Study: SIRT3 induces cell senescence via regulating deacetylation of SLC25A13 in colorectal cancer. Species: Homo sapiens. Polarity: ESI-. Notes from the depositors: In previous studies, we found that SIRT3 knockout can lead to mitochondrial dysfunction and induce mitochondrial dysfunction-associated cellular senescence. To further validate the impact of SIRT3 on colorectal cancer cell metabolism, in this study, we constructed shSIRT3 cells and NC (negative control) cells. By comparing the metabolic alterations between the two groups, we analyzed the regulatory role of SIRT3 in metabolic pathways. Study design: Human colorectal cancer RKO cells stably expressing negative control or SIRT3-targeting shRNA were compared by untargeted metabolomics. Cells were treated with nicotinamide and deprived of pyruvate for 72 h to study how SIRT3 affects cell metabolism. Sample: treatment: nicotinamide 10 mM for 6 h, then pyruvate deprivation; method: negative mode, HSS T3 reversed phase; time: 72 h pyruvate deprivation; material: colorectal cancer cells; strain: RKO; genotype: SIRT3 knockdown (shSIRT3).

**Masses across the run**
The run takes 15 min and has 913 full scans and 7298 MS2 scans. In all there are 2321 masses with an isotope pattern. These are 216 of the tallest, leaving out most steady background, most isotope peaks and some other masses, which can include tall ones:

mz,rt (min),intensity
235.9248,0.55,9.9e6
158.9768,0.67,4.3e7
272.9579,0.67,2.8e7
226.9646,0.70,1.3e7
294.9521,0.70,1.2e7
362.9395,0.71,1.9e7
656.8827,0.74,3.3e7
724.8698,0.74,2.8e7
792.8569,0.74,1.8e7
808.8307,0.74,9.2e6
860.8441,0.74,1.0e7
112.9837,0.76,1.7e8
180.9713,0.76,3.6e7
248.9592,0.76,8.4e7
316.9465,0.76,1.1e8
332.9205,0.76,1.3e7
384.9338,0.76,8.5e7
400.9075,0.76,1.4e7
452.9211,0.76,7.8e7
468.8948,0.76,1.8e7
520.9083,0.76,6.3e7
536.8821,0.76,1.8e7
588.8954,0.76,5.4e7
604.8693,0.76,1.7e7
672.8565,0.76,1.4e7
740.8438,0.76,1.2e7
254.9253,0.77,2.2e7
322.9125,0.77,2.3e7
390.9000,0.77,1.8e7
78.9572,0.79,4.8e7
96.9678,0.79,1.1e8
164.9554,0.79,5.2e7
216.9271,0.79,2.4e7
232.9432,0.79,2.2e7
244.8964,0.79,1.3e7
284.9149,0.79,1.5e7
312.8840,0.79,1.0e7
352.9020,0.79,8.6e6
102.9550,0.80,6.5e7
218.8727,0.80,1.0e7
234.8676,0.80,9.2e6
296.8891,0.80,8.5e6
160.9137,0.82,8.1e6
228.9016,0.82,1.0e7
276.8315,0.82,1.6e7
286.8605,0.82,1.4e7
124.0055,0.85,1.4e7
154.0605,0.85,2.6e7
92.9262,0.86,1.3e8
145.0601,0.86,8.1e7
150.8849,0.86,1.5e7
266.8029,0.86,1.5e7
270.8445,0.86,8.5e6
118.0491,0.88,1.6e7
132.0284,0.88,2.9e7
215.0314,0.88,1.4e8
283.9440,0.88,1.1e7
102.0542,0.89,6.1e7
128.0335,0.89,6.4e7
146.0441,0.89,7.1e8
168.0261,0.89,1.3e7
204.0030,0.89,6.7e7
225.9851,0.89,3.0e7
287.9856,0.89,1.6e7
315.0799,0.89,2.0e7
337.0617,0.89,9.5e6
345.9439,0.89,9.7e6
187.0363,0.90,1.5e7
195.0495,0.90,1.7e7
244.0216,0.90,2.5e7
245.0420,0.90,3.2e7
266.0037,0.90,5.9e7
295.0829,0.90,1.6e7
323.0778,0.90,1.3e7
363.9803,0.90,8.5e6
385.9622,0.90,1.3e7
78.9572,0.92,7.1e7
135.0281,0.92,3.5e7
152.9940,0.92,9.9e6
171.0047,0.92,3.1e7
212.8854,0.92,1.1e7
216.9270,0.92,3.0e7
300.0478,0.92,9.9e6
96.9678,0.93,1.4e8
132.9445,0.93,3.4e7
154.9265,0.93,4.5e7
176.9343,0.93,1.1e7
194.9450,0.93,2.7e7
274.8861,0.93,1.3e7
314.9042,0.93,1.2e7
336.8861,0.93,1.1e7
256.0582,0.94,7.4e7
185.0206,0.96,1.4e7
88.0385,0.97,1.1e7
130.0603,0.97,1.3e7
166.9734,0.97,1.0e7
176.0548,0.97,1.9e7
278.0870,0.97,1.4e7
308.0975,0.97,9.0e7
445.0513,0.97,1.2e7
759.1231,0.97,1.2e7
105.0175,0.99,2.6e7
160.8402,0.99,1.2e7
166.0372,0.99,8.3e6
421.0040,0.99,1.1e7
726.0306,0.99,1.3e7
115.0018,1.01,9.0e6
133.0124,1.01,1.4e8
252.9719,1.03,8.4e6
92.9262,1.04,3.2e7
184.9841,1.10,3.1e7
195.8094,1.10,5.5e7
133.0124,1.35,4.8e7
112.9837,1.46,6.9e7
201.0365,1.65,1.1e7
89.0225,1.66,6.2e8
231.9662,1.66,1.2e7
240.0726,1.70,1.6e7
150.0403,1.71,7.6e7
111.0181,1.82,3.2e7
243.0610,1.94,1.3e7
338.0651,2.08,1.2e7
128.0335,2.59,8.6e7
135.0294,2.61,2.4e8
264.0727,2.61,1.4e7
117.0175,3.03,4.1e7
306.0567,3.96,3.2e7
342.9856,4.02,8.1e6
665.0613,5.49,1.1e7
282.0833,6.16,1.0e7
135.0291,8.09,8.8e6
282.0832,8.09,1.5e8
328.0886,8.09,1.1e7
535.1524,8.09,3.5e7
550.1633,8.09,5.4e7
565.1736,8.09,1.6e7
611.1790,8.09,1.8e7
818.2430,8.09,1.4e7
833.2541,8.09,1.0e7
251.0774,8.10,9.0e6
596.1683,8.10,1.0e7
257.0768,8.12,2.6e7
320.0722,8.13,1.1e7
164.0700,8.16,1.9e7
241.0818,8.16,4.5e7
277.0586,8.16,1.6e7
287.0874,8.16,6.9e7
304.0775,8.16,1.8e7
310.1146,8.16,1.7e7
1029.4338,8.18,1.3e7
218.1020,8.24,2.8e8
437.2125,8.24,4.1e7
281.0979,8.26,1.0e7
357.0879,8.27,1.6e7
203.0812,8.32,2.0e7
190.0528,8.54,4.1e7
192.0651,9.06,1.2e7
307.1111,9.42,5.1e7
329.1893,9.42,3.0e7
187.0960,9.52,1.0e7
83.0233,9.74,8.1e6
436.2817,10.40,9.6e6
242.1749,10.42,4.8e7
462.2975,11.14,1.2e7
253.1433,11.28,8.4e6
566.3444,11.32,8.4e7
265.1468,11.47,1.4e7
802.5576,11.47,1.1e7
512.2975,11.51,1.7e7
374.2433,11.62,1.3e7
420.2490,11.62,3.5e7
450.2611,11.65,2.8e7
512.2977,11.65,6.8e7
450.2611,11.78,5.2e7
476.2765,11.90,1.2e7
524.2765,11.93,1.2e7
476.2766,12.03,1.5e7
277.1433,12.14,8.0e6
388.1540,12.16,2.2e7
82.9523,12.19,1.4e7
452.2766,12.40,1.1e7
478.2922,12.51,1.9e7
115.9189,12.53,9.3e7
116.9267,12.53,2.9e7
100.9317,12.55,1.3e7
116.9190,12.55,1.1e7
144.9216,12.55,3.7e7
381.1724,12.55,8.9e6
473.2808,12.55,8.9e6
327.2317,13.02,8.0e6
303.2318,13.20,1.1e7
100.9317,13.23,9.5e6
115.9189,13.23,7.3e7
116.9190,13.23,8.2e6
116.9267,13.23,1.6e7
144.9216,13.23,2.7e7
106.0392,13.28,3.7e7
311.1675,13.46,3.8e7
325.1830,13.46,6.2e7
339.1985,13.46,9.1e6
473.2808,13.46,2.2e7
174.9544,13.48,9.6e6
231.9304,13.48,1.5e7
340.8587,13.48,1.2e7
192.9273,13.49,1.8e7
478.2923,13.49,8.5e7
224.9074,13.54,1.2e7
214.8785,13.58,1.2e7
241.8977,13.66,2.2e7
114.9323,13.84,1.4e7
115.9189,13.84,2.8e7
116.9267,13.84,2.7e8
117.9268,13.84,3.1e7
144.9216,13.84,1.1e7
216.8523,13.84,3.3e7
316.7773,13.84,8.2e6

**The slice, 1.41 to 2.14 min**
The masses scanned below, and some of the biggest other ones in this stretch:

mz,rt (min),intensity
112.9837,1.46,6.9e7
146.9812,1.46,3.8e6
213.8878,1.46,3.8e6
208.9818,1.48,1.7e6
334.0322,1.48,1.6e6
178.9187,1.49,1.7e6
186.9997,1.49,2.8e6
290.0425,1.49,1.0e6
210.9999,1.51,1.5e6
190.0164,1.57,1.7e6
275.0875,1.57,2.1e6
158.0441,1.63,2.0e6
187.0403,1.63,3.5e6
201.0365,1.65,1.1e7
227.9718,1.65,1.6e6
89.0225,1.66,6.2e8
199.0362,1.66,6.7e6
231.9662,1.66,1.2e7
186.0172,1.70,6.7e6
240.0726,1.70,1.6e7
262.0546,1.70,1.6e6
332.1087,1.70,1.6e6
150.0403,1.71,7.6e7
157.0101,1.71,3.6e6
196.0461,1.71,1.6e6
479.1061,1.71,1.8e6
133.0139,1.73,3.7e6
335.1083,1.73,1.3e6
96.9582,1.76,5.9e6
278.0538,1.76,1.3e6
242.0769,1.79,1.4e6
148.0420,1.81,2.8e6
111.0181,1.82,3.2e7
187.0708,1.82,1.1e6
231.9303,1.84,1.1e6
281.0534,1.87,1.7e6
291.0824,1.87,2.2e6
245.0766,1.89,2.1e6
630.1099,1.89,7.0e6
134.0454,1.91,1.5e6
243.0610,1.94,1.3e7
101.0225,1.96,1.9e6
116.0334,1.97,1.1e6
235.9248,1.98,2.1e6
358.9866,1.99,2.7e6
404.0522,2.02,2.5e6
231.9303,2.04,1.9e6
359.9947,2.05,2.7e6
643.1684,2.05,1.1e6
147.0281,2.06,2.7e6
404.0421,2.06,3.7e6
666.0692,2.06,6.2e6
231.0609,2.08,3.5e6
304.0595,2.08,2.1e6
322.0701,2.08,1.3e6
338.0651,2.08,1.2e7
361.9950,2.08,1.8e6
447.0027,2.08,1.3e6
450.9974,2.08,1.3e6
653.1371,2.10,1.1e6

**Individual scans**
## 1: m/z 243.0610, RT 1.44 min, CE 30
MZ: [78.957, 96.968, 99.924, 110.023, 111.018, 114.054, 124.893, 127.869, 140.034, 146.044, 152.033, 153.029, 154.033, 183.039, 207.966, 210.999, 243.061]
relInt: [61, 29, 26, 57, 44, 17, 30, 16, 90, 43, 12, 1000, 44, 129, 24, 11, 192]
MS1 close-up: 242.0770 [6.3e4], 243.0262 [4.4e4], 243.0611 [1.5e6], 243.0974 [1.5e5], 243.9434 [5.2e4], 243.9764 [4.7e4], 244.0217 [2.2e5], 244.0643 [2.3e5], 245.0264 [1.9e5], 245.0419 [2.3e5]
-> Composition C9H11N2O6-; not identified further. Confidence 1.00. Class: Nucleoside and nucleotide analogues.
Fragment ions:
140.034 = C6H6NO3-
146.044 = C5H8NO4- (loss of C4H3NO2)
153.029 = C6H5N2O3- (loss of C3H6O3)
183.039 = C7H7N2O4- (loss of C2H4O2)
243.061 = C9H11N2O6- (precursor)

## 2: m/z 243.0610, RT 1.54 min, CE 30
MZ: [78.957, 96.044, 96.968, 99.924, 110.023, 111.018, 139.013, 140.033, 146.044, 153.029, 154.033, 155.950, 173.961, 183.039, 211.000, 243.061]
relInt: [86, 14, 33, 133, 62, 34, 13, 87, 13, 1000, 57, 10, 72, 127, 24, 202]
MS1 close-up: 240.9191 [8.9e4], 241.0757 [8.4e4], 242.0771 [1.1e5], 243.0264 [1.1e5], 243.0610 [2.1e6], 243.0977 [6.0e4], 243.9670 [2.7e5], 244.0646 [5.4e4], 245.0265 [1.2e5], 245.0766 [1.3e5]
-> Composition C9H11N2O6-; not identified further. Confidence 1.00. Class: Nucleoside and nucleotide analogues.
Fragment ions:
153.029 = C6H5N2O3- (loss of C3H6O3)
183.039 = C7H7N2O4- (loss of C2H4O2)
243.061 = C9H11N2O6- (precursor)

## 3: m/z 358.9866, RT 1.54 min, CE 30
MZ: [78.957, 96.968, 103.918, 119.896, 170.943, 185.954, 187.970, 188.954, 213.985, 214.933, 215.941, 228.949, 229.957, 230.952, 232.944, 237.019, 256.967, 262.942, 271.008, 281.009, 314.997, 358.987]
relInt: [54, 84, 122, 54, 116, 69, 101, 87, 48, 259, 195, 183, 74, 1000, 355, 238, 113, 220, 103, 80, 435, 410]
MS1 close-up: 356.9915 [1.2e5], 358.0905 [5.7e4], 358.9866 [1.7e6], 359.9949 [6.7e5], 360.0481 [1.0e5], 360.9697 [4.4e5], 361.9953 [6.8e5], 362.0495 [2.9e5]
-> Likely inorganic or metal-containing ion. Confidence 0.80.

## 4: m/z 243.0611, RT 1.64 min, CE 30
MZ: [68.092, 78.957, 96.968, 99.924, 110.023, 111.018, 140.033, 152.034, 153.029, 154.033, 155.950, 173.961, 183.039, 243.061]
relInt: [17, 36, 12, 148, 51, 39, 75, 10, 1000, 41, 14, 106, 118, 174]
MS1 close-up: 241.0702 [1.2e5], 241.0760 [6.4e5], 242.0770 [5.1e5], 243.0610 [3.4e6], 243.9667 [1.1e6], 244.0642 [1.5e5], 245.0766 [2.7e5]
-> Composition C9H11N2O6-; not identified further. Confidence 1.00. Class: Nucleoside and nucleotide analogues.
Fragment ions:
153.029 = C6H5N2O3- (loss of C3H6O3)
183.039 = C7H7N2O4- (loss of C2H4O2)
243.061 = C9H11N2O6- (precursor)

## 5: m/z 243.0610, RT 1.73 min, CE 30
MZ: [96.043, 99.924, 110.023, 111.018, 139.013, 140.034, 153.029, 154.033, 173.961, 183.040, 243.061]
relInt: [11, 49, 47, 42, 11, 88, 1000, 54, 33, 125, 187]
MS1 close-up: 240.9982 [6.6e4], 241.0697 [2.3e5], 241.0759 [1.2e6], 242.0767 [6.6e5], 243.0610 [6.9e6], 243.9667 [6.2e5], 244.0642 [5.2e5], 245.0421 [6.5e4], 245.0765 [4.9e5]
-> Composition C9H11N2O6-; not identified further. Confidence 1.00. Class: Nucleoside and nucleotide analogues.
Fragment ions:
140.034 = C6H6NO3-
153.029 = C6H5N2O3- (loss of C3H6O3)
183.040 = C7H7N2O4- (loss of C2H4O2)
243.061 = C9H11N2O6- (precursor)

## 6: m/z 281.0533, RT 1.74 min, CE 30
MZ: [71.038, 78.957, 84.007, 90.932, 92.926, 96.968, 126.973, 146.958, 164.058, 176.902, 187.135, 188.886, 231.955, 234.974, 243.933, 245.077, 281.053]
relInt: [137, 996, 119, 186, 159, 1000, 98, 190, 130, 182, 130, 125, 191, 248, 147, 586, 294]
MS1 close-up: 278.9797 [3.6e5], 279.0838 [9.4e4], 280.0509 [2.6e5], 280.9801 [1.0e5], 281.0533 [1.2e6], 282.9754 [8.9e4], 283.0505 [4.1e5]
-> Likely inorganic or metal-containing ion. Confidence 0.80.

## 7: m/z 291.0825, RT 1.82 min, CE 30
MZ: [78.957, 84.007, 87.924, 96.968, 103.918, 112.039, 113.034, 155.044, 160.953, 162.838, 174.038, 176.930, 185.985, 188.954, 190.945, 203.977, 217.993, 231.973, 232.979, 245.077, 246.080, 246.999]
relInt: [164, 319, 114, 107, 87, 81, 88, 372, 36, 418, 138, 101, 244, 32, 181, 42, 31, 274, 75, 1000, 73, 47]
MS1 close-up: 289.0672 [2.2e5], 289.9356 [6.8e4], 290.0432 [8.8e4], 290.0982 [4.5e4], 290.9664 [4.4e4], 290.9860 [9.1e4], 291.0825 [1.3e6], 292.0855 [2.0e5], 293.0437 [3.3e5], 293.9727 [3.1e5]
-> Composition C10H15N2O8-; not identified further.

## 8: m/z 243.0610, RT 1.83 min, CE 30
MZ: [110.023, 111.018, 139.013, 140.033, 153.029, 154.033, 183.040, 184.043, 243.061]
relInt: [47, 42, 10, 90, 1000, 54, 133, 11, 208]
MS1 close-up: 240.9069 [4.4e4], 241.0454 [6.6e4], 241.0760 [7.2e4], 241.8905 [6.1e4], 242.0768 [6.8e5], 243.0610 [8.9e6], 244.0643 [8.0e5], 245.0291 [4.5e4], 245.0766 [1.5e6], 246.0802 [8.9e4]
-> Composition C9H11N2O6-; not identified further. Confidence 1.00. Class: Nucleoside and nucleotide analogues.
Fragment ions:
153.029 = C6H5N2O3- (loss of C3H6O3)
183.040 = C7H7N2O4- (loss of C2H4O2)
243.061 = C9H11N2O6- (precursor)

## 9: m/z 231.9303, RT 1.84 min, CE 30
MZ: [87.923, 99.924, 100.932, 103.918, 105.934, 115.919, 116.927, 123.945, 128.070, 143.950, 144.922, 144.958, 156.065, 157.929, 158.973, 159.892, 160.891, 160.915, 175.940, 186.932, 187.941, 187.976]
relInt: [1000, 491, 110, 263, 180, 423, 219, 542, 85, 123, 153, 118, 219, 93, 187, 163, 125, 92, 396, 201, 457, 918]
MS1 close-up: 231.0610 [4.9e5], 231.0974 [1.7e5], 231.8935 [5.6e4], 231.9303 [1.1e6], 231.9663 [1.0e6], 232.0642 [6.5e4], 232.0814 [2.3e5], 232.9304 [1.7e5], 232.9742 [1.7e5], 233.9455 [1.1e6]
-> Likely inorganic or metal-containing ion. Confidence 0.80. The spectrum may be mixed.

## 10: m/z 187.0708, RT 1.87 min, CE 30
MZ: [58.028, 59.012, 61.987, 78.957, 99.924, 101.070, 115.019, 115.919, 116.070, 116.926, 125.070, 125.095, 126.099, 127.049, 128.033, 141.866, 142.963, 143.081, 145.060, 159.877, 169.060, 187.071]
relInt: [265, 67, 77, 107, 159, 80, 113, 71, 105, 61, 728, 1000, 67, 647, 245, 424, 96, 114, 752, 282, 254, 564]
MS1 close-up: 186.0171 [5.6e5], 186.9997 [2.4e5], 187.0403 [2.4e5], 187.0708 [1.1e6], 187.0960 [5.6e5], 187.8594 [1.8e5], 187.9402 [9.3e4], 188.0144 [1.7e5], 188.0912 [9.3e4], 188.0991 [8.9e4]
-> Composition C7H11N2O4-; not identified further. Much of the strong signal is not assigned to this ion. The spectrum may be mixed.

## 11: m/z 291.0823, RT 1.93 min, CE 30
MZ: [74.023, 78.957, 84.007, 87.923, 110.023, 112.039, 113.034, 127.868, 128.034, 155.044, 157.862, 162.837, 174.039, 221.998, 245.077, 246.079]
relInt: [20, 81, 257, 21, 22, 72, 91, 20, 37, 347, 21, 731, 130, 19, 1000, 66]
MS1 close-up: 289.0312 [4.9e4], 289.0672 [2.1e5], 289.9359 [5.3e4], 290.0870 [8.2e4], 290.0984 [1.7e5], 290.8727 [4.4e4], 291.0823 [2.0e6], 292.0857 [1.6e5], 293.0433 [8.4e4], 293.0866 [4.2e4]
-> Composition C10H15N2O8-; not identified further. Confidence 1.00. Class: Organooxygen compounds.
Fragment ions:
155.044 = C6H7N2O3-
245.077 = C9H13N2O6- (loss of CH2O2)

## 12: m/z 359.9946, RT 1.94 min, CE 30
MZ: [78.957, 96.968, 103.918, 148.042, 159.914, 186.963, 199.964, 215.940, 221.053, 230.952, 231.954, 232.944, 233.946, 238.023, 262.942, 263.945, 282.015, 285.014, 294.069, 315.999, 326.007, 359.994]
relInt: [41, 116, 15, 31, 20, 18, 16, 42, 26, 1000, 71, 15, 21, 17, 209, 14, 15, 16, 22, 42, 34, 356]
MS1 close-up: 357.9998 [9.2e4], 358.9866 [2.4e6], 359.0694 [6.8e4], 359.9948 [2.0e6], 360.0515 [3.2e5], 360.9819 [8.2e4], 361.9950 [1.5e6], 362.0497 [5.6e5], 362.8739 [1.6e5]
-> Likely inorganic or metal-containing ion. Confidence 0.80.

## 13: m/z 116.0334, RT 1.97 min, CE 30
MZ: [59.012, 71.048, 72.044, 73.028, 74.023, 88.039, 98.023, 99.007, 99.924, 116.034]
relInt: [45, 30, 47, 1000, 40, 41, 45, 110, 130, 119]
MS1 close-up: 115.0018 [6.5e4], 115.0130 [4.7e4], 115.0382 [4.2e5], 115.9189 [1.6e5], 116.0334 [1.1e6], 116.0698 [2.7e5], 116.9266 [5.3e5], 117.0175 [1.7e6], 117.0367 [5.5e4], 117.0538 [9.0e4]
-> Mass differences fit NH3 to 99.007, HNCO to 73.028.

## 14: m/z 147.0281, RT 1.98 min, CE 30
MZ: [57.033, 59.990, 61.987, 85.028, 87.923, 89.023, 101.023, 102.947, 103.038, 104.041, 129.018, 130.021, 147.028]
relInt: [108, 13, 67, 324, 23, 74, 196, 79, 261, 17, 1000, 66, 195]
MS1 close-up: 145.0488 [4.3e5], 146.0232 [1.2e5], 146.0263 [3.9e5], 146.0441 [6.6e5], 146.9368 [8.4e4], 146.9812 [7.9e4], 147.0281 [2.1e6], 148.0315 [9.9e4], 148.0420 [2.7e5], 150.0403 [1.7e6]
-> Mass differences fit H2O to 129.018, CO2 to 103.038, CH2O2 to 101.023.

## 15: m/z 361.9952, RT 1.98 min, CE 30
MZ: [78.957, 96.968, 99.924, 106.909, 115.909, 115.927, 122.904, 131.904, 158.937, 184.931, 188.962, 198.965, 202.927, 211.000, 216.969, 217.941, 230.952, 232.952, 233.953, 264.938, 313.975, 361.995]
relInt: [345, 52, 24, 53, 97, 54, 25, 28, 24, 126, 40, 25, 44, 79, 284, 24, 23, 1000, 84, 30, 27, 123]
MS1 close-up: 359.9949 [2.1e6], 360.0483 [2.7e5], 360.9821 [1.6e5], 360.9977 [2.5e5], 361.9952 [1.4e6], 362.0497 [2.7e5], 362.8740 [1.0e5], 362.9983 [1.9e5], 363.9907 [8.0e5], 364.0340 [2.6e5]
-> Likely inorganic or metal-containing ion. Confidence 0.80.

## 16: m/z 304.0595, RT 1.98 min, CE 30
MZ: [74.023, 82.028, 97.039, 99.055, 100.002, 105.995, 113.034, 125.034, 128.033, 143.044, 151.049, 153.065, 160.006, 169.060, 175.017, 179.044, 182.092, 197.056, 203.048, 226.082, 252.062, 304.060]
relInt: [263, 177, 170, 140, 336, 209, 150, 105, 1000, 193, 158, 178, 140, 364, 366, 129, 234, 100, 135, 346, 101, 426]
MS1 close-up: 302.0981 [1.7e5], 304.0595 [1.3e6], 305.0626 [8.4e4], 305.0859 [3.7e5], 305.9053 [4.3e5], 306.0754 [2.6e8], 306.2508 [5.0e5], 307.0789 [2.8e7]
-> C10H14N3O6S-; most likely C10H15N3O6S as [M-H]-. No structure assigned.

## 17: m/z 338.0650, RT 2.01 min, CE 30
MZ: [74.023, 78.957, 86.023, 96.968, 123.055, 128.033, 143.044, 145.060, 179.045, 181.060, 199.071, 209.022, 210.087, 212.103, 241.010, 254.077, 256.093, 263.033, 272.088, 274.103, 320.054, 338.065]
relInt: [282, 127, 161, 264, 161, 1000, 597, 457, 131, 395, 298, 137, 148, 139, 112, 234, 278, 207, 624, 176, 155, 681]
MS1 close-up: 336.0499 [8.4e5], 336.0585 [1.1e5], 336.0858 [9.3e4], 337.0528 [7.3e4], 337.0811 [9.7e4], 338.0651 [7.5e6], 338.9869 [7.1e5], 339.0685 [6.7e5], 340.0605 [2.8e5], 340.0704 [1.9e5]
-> Composition C10H16N3O8S-; not identified further.

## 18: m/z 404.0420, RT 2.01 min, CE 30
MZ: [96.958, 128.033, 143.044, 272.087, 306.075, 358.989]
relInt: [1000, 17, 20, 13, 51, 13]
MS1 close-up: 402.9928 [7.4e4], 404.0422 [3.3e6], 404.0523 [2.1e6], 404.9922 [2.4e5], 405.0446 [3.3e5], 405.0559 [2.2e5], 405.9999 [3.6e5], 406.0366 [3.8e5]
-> Tentative formulas, best first: C19H15FNO4S2-, score 0.70. The first would be C19H16FNO4S2 as [M-H]-. Under C19H15FNO4S2-: peaks explained: 306.075 C18H12NO4-, 96.958 CH2FS2-.

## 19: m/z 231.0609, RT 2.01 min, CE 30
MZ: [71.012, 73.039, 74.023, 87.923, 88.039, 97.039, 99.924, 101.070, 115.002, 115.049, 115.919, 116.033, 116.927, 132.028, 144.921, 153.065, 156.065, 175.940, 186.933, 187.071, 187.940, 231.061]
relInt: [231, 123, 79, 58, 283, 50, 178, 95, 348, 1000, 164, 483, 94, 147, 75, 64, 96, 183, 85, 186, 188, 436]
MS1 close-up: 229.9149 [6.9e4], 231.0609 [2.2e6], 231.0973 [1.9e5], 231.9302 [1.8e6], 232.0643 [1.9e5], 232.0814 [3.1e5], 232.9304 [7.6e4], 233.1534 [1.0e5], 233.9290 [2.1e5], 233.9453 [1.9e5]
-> Best ion formula, uncertain: C8H11N2O6-.

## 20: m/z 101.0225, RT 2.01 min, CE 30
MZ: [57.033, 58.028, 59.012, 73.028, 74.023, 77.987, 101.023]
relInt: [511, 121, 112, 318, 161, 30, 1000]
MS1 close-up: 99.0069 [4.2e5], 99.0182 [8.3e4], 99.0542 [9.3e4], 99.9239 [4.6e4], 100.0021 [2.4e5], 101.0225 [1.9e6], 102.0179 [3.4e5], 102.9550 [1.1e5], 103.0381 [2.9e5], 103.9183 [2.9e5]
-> Mass differences fit CO to 73.028, C2H2O to 59.012, CO2 to 57.033.

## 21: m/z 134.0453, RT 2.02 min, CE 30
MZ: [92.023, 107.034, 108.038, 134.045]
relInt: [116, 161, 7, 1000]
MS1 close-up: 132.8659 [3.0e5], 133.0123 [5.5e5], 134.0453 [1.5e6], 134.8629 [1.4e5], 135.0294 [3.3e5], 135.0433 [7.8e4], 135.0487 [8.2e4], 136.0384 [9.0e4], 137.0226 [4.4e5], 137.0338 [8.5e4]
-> Composition C4H8NO4-; not identified further. A better scan would help confirm this. Confidence 0.92.
Fragment ions:
107.034 = C3H7O4- (loss of HCN)
134.045 = C4H8NO4- (precursor)

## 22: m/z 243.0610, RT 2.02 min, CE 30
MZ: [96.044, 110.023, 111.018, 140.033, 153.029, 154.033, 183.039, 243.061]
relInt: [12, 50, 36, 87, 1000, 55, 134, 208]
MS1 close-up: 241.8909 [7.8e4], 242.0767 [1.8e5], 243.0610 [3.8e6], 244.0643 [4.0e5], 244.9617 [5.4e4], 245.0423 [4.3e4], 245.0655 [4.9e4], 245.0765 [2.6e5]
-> Composition C9H11N2O6-; not identified further. Confidence 1.00. Class: Nucleoside and nucleotide analogues.
Fragment ions:
153.029 = C6H5N2O3- (loss of C3H6O3)
183.039 = C7H7N2O4- (loss of C2H4O2)
243.061 = C9H11N2O6- (precursor)

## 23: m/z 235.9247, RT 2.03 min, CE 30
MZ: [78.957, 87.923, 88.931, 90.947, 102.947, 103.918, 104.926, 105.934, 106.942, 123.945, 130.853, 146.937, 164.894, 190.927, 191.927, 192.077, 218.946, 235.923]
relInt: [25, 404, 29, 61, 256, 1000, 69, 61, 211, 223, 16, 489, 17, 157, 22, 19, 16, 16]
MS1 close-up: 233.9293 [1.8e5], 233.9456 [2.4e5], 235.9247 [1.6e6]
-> Likely inorganic or metal-containing ion. Confidence 0.80.

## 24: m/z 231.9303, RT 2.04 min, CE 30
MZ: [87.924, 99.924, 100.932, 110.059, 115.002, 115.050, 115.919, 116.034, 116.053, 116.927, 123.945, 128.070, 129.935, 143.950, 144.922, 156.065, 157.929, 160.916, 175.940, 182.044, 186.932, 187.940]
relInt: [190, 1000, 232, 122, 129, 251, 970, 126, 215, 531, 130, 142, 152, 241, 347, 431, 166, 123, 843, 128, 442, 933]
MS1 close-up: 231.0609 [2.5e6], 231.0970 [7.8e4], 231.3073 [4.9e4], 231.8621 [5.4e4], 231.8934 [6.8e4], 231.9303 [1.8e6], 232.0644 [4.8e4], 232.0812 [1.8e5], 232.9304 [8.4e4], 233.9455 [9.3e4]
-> Likely inorganic or metal-containing ion. Confidence 0.80.

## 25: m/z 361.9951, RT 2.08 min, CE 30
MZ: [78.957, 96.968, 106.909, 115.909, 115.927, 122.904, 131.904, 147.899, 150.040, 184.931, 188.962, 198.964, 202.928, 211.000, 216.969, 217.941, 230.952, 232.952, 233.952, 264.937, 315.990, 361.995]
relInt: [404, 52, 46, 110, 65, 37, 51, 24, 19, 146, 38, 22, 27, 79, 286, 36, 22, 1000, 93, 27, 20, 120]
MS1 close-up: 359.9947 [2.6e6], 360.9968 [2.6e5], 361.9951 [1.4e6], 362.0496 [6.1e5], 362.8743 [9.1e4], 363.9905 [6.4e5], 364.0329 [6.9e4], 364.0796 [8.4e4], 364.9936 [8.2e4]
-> Likely inorganic or metal-containing ion. Confidence 0.80.

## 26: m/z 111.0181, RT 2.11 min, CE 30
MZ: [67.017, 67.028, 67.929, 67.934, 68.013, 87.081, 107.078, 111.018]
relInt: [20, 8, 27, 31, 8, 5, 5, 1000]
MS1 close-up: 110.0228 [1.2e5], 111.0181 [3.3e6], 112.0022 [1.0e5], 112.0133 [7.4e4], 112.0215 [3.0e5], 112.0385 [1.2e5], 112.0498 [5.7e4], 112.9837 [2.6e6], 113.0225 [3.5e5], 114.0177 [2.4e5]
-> Mass differences fit HNCO to 68.013, CO2 to 67.028.

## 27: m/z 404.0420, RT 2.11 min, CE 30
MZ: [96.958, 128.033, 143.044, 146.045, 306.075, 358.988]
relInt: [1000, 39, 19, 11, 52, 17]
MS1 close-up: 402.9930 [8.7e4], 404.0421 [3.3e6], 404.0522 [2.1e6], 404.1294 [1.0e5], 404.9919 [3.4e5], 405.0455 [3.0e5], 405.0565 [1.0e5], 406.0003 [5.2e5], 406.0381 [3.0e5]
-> Tentative formulas, best first: C19H15FNO4S2-, score 0.70. The first would be C19H16FNO4S2 as [M-H]-.

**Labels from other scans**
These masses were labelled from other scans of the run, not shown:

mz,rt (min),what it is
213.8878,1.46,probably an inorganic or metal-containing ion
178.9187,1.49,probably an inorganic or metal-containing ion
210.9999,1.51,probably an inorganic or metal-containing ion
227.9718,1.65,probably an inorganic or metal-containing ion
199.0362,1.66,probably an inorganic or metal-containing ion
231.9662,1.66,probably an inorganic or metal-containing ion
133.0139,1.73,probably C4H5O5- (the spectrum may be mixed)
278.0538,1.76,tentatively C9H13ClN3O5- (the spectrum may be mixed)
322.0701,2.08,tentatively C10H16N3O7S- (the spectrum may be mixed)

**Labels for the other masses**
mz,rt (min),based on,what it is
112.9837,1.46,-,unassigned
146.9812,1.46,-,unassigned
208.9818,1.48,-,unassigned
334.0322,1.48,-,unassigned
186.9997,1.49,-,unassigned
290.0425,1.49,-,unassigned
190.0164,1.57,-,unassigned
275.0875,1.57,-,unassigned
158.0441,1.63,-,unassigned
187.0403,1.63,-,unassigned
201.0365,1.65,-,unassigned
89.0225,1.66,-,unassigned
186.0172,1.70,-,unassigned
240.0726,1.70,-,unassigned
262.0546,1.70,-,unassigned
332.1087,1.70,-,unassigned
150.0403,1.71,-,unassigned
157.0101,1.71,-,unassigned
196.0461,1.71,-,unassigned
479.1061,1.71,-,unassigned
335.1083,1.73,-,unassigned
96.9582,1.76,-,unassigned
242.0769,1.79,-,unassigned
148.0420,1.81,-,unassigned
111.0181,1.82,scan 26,unassigned
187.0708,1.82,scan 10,probably C7H11N2O4- (the spectrum may be mixed)
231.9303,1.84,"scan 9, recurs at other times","probably an inorganic or metal-containing ion (perhaps background, or a peak's tail)"
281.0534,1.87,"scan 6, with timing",probably [M+Cl]- of the molecule that gives 291.0824 (C9H14N2O6)
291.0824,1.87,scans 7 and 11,"probably C10H15N2O8-, which with 245.0766 and 281.0534 fits [M+HCOO]- of C9H14N2O6"
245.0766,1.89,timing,probably [M-H]- of the molecule that gives 291.0824 (C9H14N2O6)
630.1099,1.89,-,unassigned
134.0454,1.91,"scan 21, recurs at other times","probably C4H8NO4- (perhaps background, or a peak's tail)"
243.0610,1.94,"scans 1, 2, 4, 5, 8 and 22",C9H11N2O6-
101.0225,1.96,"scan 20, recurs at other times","unassigned (perhaps background, or a peak's tail)"
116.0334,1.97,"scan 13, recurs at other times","unassigned (perhaps background, or a peak's tail)"
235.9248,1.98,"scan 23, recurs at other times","probably an inorganic or metal-containing ion (perhaps background, or a peak's tail)"
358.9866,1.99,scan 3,probably an inorganic or metal-containing ion
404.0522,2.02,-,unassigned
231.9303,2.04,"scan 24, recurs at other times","probably an inorganic or metal-containing ion (perhaps background, or a peak's tail)"
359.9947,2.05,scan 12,probably an inorganic or metal-containing ion
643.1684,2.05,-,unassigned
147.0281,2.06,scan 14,unassigned
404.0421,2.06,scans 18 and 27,unassigned
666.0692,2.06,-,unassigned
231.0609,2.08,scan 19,tentatively C8H11N2O6-
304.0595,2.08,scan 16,probably C10H15N3O6S [M-H]-
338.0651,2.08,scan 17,probably C10H16N3O8S-
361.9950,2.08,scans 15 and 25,probably an inorganic or metal-containing ion
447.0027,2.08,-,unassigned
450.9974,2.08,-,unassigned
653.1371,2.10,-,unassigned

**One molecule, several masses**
- At 1.87 min, 3 masses probably come from one molecule, C9H14N2O6: 291.0824 [M+HCOO]-, 245.0766 [M-H]- and 281.0534 [M+Cl]-.